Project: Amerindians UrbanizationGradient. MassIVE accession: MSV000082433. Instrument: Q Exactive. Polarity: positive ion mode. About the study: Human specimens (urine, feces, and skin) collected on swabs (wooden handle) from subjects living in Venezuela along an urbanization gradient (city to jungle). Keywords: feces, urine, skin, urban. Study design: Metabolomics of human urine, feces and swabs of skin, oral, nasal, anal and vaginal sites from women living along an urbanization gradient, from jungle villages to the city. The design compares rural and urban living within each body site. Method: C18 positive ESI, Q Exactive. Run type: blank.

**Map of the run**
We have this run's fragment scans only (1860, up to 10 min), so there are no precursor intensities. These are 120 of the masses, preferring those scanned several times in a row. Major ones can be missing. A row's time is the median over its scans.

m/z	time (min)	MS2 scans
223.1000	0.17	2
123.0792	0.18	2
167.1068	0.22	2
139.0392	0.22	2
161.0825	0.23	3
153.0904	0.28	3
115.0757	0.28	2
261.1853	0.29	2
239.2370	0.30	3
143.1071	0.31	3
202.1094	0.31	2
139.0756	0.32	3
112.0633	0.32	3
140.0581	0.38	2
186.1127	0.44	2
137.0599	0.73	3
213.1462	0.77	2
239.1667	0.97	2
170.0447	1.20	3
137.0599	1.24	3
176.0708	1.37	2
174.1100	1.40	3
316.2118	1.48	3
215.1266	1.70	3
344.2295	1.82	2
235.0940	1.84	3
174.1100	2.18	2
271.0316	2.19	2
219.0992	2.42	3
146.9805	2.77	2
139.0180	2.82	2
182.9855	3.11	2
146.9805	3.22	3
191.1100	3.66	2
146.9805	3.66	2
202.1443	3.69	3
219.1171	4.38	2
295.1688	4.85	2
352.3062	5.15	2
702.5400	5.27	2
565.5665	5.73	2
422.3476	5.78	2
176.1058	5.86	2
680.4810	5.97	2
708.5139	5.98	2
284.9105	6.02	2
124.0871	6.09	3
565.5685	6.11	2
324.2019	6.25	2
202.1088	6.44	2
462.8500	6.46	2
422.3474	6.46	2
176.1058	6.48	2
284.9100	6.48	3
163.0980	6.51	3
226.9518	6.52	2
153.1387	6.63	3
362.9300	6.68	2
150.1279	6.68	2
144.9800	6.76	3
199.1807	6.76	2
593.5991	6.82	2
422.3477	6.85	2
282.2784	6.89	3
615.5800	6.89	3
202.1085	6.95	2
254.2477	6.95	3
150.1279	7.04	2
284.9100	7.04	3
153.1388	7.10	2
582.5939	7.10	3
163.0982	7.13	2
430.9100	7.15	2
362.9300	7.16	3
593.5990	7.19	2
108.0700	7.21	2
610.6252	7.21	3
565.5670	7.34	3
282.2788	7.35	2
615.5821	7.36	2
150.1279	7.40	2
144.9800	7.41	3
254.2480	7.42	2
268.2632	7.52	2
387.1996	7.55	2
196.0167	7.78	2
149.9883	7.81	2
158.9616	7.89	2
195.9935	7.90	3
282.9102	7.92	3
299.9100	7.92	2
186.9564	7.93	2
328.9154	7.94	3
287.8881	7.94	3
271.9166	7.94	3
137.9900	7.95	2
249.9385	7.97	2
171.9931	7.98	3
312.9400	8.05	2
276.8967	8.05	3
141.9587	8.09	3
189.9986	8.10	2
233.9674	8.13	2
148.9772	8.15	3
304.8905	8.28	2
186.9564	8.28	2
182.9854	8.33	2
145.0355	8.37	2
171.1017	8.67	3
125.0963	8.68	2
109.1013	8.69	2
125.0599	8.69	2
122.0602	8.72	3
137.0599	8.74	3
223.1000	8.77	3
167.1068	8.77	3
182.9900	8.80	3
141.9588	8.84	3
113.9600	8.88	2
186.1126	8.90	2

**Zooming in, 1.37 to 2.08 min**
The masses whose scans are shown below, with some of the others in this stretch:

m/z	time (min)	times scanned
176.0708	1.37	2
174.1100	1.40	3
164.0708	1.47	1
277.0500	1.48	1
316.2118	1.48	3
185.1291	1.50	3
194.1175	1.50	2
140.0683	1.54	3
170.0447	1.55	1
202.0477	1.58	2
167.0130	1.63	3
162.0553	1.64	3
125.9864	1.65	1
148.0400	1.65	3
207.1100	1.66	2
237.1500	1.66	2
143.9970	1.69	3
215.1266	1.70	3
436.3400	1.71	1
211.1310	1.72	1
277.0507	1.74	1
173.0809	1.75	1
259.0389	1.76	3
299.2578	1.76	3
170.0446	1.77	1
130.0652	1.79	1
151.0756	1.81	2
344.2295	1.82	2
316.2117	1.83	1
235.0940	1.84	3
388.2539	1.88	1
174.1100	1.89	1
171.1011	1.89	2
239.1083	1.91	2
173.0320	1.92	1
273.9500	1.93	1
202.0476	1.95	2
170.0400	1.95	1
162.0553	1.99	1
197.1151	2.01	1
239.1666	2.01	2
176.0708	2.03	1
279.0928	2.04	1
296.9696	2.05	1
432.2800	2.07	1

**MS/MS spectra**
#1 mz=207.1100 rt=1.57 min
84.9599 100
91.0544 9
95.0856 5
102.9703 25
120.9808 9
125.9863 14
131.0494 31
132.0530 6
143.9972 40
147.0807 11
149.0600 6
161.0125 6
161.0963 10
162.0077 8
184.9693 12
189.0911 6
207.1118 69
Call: Fragments with one fitting formula: 95.0856 C7H11+. No formula scored well. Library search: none.

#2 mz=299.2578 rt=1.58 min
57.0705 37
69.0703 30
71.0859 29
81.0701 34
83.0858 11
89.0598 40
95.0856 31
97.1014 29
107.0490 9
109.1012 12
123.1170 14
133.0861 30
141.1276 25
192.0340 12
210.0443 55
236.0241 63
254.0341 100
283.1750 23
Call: Ion C18H35O3+, likely [M+H]+ of C18H34O3; structure open.
Peak assignments:
- 57.0705 C4H9+
- 69.0703 C5H9+
- 71.0859 C5H11+
- 81.0701 C6H9+
- 83.0858 C6H11+
- 95.0856 C7H11+
- 97.1014 C7H13+
- 107.0490 C7H7O+
- 109.1012 C8H13+ loss of C10H22O3
- 123.1170 C9H15+ loss of C9H20O3
- 141.1276 C9H17O+ loss of C9H18O2
Chance of each structure for C18H34O3 [M+H]+:
- FA 18:1+1O, CCCCCCCCC1OC1CCCCCCCC(=O)O (0.10)
- 10-Oxooctadecanoic acid, CCCCCCCCC(=O)CCCCCCCCC(=O)O (0.04)
- not listed (0.86)

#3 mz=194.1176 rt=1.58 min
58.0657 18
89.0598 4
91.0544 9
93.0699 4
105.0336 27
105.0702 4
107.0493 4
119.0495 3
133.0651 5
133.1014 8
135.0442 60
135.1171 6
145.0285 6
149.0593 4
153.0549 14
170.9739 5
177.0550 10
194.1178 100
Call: Best ion formula, uncertain: C11H16NO2+.
Peak assignments:
- 58.0657 C3H8N+ loss of C8H8O2
- 91.0544 C7H7+ loss of C4H9NO2
- 93.0699 C7H9+ loss of C4H7NO2
- 105.0336 C7H5O+ loss of C4H11NO
- 105.0702 C8H9+ loss of C3H7NO2
- 107.0493 C7H7O+ loss of C4H9NO
- 119.0495 C8H7O+ loss of C3H9NO
- 133.0651 C9H9O+ loss of C2H7NO
- 133.1014 C10H13+ loss of CH3NO2
- 135.0442 C8H7O2+ loss of C3H9N
- 135.1171 C10H15+ loss of CHNO2
- 149.0593 C9H9O2+ loss of C2H7N
- 194.1178 C11H16NO2+ (precursor)

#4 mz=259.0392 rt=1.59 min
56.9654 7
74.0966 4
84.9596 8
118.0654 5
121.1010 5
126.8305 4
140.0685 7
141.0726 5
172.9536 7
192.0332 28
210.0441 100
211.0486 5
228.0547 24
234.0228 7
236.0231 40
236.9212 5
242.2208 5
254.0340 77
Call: Reads as metal adduct ion.

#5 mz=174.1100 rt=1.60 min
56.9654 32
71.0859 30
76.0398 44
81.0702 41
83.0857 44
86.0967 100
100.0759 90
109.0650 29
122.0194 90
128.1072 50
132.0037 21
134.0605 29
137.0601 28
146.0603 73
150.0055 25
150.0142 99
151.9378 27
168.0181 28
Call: Fragments with one fitting formula: 100.0759 C5H10NO+. No formula scored well. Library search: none.

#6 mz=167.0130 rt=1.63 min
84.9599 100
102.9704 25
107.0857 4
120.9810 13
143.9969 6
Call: Reads as inorganic or metal-containing ion.

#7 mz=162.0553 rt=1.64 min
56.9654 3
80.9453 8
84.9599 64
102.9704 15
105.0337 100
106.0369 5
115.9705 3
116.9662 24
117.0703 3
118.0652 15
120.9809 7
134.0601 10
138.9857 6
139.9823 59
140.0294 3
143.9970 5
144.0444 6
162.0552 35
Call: Best ion formula, uncertain: C9H8NO2+. Much of the strong signal is not assigned to this ion.

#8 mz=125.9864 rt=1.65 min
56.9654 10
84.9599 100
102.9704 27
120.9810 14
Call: Likely calcium adduct ion: CaC3H4NO2+.

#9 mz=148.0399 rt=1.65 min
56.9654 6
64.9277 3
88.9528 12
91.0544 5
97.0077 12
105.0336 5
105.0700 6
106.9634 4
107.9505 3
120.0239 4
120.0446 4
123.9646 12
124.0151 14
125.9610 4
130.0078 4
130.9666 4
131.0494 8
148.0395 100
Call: Best ion formula, uncertain: C8H6NO2+. This scan alone may not settle the call.

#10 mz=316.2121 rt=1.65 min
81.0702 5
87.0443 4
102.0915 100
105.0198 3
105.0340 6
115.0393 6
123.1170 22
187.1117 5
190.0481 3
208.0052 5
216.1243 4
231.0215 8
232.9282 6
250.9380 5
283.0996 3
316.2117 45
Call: Best ion formula, uncertain: C16H30NO5+.
Peak assignments:
- 81.0702 C6H9+
- 102.0915 C5H12NO+
- 105.0340 C7H5O+
- 115.0393 C5H7O3+
- 123.1170 C9H15+ loss of C7H15NO5
- 187.1117 C13H15O+
- 316.2117 C16H30NO5+ (precursor)

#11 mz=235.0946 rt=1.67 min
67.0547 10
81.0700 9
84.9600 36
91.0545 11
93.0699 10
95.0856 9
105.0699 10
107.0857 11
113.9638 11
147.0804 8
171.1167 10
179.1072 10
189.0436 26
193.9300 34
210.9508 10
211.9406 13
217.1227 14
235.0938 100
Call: Best ion formula, uncertain: C11H16NaO4+. This scan alone may not settle the call.

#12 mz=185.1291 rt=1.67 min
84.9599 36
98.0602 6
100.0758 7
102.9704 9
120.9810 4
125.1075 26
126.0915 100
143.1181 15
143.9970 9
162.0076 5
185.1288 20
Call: Ion C9H17N2O2+, likely [M+H]+ of C9H16N2O2; structure open.
Peak assignments:
- 98.0602 C5H8NO+ loss of C4H9NO
- 100.0758 C5H10NO+ loss of C4H7NO
- 125.1075 C7H13N2+ loss of C2H4O2
- 126.0915 C7H12NO+ loss of C2H5NO
- 143.1181 C7H15N2O+ loss of C2H2O
- 185.1288 C9H17N2O2+ (precursor)
Chance of each structure for C9H16N2O2 [M+H]+:
- N-[3-(2-oxopyrrolidin-1-yl)propyl]acetamide, CC(=O)NCCCN1CCCC1=O (0.51)
- not listed (0.49)

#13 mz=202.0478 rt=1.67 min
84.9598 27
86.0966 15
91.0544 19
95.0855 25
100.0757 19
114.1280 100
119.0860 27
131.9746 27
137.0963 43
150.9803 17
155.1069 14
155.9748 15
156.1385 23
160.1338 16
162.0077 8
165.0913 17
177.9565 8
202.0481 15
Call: Best ion formula, uncertain: C9H9NNaO3+. This ion alone may not settle the call. Much of the strong signal is not assigned to this ion.

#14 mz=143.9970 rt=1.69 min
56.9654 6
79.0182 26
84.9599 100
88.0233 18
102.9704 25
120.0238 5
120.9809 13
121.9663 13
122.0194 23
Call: Reads as inorganic or metal-containing ion. This scan alone may not settle the call.

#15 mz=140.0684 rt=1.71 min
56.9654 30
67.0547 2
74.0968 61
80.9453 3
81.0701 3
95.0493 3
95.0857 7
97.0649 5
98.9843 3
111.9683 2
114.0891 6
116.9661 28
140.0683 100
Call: Best ion formula, uncertain: C5H11NNaO2+. This spectrum alone may not be enough to confirm it. Much of the strong signal is not assigned to this ion.

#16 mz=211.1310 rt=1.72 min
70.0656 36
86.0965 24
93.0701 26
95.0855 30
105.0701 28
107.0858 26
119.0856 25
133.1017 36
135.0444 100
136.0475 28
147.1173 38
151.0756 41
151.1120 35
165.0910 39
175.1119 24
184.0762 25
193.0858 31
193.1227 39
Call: Fragments with one fitting formula: 119.0856 C9H11+, 95.0855 C7H11+, 86.0965 C5H12N+. No formula scored well. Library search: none.

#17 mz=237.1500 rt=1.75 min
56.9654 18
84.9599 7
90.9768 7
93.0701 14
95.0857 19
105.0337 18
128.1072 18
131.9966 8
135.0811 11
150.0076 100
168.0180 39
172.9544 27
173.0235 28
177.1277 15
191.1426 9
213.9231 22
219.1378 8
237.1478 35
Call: Best ion formula, uncertain: C14H21O3+. This scan alone may not settle the call. Much of the strong signal is not assigned to this ion.

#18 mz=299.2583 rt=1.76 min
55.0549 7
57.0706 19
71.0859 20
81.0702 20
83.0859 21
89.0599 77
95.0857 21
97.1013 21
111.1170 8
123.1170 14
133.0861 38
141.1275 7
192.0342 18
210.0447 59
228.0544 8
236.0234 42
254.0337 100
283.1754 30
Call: Ion C18H35O3+, likely [M+H]+ of C18H34O3; structure open.
Peak assignments:
- 55.0549 C4H7+
- 57.0706 C4H9+
- 71.0859 C5H11+
- 81.0702 C6H9+
- 83.0859 C6H11+
- 95.0857 C7H11+
- 97.1013 C7H13+
- 111.1170 C8H15+ loss of C10H20O3
- 123.1170 C9H15+ loss of C9H20O3
- 141.1275 C9H17O+ loss of C9H18O2
Chance of each structure for C18H34O3 [M+H]+:
- FA 18:1+1O, CCCCCCCCC1OC1CCCCCCCC(=O)O (0.10)
- 10-Oxooctadecanoic acid, CCCCCCCCC(=O)CCCCCCCCC(=O)O (0.04)
- not listed (0.86)

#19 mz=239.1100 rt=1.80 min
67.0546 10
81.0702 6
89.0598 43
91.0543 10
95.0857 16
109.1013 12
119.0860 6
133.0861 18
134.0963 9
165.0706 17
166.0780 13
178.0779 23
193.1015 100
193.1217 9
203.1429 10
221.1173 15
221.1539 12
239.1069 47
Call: Fragments with one fitting formula: 119.0860 C9H11+, 109.1013 C8H13+, 95.0857 C7H11+, 91.0543 C7H7+, 89.0598 C4H9O2+, 81.0702 C6H9+, 67.0546 C5H7+. No formula scored well. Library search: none.

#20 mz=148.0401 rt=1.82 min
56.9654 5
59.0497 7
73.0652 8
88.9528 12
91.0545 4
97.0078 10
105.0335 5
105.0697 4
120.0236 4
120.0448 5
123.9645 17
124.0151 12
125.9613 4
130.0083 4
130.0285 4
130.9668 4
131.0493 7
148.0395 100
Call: Best ion formula, uncertain: C8H6NO2+. This spectrum alone may not be enough to confirm it.

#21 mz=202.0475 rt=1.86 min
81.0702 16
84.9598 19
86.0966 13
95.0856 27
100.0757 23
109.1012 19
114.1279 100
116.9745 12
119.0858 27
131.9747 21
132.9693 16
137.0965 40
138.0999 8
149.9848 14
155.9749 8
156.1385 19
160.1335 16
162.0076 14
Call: Best ion formula, uncertain: C9H9NNaO3+. This ion alone may not settle the call. Much of the strong signal is not assigned to this ion.

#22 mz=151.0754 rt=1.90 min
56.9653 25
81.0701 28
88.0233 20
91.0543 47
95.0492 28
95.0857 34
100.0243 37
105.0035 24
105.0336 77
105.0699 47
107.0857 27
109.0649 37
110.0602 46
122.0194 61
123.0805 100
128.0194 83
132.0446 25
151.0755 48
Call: Ion C9H11O2+, likely [M+H]+ of C9H10O2; structure open.
Peak assignments:
- 81.0701 C6H9+ loss of C3H2O2
- 91.0543 C7H7+ loss of C2H4O2
- 95.0492 C6H7O+ loss of C3H4O
- 95.0857 C7H11+ loss of C2O2
- 105.0336 C7H5O+ loss of C2H6O
- 105.0699 C8H9+ loss of CH2O2
- 107.0857 C8H11+ loss of CO2
- 109.0649 C7H9O+ loss of C2H2O
- 123.0805 C8H11O+ loss of CO
- 151.0755 C9H11O2+ (precursor)
Chance of each structure for C9H10O2 [M+H]+:
- Phenylacetylcarbinol, CC(=O)C(O)c1ccccc1 (0.05)
- Hydrocinnamic acid, O=C(O)CCc1ccccc1 (0.05)
- not listed (0.90)

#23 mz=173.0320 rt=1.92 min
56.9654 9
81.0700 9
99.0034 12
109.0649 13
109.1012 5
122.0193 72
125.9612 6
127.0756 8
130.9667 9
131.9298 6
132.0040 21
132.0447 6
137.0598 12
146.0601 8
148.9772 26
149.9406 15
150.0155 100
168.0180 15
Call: No formula scored well. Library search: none.

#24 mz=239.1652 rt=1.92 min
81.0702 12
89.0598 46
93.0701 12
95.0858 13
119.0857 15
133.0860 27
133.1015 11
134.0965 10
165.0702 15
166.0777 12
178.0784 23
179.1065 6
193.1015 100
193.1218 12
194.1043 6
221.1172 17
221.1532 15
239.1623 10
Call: Ion formula C14H23O3+; adduct and structure open.

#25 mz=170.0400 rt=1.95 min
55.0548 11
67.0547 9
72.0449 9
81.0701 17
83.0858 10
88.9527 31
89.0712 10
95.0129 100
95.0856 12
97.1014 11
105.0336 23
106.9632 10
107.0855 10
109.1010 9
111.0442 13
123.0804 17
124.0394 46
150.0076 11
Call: Fragments with one fitting formula: 111.0442 C6H7O2+, 95.0129 C5H3O2+, 67.0547 C5H7+, 55.0548 C4H7+. No formula scored well. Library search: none.

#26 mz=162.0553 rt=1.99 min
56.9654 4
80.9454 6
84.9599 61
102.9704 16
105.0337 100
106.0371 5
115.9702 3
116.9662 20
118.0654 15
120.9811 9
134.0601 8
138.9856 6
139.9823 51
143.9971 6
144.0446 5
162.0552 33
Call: Best ion formula, uncertain: C9H8NO2+.

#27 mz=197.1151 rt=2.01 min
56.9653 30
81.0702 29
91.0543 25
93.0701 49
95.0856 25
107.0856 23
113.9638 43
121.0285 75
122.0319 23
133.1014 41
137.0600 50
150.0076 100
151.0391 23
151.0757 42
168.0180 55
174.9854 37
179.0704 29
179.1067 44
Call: Best ion formula, uncertain: C9H18NaO3+. This spectrum alone may not be enough to confirm it. Much of the strong signal is not assigned to this ion.

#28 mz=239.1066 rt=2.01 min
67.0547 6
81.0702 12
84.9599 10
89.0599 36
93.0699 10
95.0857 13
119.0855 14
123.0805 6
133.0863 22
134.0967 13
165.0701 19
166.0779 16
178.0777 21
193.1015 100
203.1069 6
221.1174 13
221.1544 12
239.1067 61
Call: Ion C16H15O2+, likely [M+H]+ of C16H14O2; structure open.
Peak assignments:
- 67.0547 C5H7+ loss of C11H8O2
- 81.0702 C6H9+ loss of C10H6O2
- 93.0699 C7H9+ loss of C9H6O2
- 119.0855 C9H11+ loss of C7H4O2
- 123.0805 C8H11O+ loss of C8H4O
- 165.0701 C13H9+ loss of C3H6O2
- 166.0779 C13H10+•
- 178.0777 C14H10+•
- 193.1015 C15H13+ loss of CH2O2
- 239.1067 C16H15O2+ (precursor)
Chance of each structure:
- Cicloprofen, CC(C(=O)O)c1ccc2c(c1)Cc1ccccc1-2 as [M+H]+ (0.13)
- 2-[4-[hydroxy(phenyl)methyl]phenyl]propanoic acid, CC(C(=O)O)c1ccc(C(O)c2ccccc2)cc1 as [M+H-H2O]+ (0.05)
- not listed (0.82)

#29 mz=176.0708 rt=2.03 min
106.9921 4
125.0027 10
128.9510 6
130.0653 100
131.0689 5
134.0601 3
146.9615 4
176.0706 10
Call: [M+H]+ of C10H9NO2; best candidate, uncertain: Indole-3-acetic acid, O=C(O)Cc1c[nH]c2ccccc12. Likely class: Indoles and derivatives.
Peak assignments:
- 130.0653 C9H8N+ loss of CH2O2
- 176.0706 C10H10NO2+ (precursor)
Chance of each structure for C10H9NO2 [M+H]+:
- Indole-3-acetic acid, O=C(O)Cc1c[nH]c2ccccc12 (0.64)
- not listed (0.36)

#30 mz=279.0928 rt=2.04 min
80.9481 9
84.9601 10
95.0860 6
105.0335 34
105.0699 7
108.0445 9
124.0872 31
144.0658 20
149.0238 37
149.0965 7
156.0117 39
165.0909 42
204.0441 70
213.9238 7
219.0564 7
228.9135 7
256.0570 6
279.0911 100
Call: Fragments with one fitting formula: 124.0872 C6H10N3+, 108.0445 C6H6NO+. No formula scored well. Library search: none.

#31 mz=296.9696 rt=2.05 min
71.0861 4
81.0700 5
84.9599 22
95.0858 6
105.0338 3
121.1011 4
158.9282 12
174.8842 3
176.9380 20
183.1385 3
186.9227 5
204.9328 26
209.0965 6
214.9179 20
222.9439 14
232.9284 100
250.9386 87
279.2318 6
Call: Reads as inorganic or metal-containing ion.

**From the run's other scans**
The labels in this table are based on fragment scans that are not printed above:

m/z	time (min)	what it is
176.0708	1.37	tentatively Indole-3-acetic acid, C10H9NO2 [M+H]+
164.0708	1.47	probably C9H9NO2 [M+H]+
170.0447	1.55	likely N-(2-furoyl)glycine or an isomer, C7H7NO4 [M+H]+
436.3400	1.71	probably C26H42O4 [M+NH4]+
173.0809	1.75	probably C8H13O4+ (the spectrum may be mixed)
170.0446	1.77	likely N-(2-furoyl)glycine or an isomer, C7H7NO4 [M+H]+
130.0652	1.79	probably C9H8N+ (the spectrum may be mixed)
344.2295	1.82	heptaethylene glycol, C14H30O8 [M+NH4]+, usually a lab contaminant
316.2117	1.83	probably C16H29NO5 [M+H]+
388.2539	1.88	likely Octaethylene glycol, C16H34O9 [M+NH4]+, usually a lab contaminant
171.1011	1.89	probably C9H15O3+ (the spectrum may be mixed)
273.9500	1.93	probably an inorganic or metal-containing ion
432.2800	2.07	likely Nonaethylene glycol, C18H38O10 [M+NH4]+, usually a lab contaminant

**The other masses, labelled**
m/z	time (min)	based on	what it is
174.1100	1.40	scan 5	unassigned
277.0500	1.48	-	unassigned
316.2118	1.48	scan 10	tentatively C16H30NO5+
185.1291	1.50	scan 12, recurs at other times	probably C9H16N2O2 [M+H]+ (perhaps background, or a peak's tail)
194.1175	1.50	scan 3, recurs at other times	tentatively C11H16NO2+ (perhaps background, or a peak's tail)
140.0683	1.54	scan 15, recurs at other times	tentatively C5H11NNaO2+ (the spectrum may be mixed) (perhaps background, or a peak's tail)
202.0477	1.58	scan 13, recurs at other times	tentatively C9H9NNaO3+ (the spectrum may be mixed) (perhaps background, or a peak's tail)
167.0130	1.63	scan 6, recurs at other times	probably an inorganic or metal-containing ion (perhaps background, or a peak's tail)
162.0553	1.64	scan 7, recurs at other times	tentatively C9H8NO2+ (the spectrum may be mixed) (perhaps background, or a peak's tail)
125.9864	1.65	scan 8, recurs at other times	probably a calcium adduct ion (perhaps background, or a peak's tail)
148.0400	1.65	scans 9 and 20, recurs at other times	tentatively C8H6NO2+ (perhaps background, or a peak's tail)
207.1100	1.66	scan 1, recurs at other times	unassigned (perhaps background, or a peak's tail)
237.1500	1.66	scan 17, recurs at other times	tentatively C14H21O3+ (the spectrum may be mixed) (perhaps background, or a peak's tail)
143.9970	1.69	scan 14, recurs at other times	probably an inorganic or metal-containing ion (perhaps background, or a peak's tail)
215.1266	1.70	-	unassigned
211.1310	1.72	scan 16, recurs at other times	unassigned (perhaps background, or a peak's tail)
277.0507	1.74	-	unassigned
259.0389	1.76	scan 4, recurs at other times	probably a metal adduct ion (perhaps background, or a peak's tail)
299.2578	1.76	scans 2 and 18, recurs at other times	probably C18H34O3 [M+H]+ (perhaps background, or a peak's tail)
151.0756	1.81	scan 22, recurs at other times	probably C9H10O2 [M+H]+ (perhaps background, or a peak's tail)
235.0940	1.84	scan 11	tentatively C11H16NaO4+
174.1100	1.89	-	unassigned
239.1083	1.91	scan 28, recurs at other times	probably C16H14O2 [M+H]+ (perhaps background, or a peak's tail)
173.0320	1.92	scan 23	unassigned
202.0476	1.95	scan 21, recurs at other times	tentatively C9H9NNaO3+ (the spectrum may be mixed) (perhaps background, or a peak's tail)
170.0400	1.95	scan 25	unassigned
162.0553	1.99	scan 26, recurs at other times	tentatively C9H8NO2+ (perhaps background, or a peak's tail)
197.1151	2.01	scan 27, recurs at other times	tentatively C9H18NaO3+ (the spectrum may be mixed) (perhaps background, or a peak's tail)
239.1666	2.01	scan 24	probably C14H23O3+
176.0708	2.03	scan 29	tentatively Indole-3-acetic acid, C10H9NO2 [M+H]+
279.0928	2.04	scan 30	unassigned
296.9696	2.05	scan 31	probably an inorganic or metal-containing ion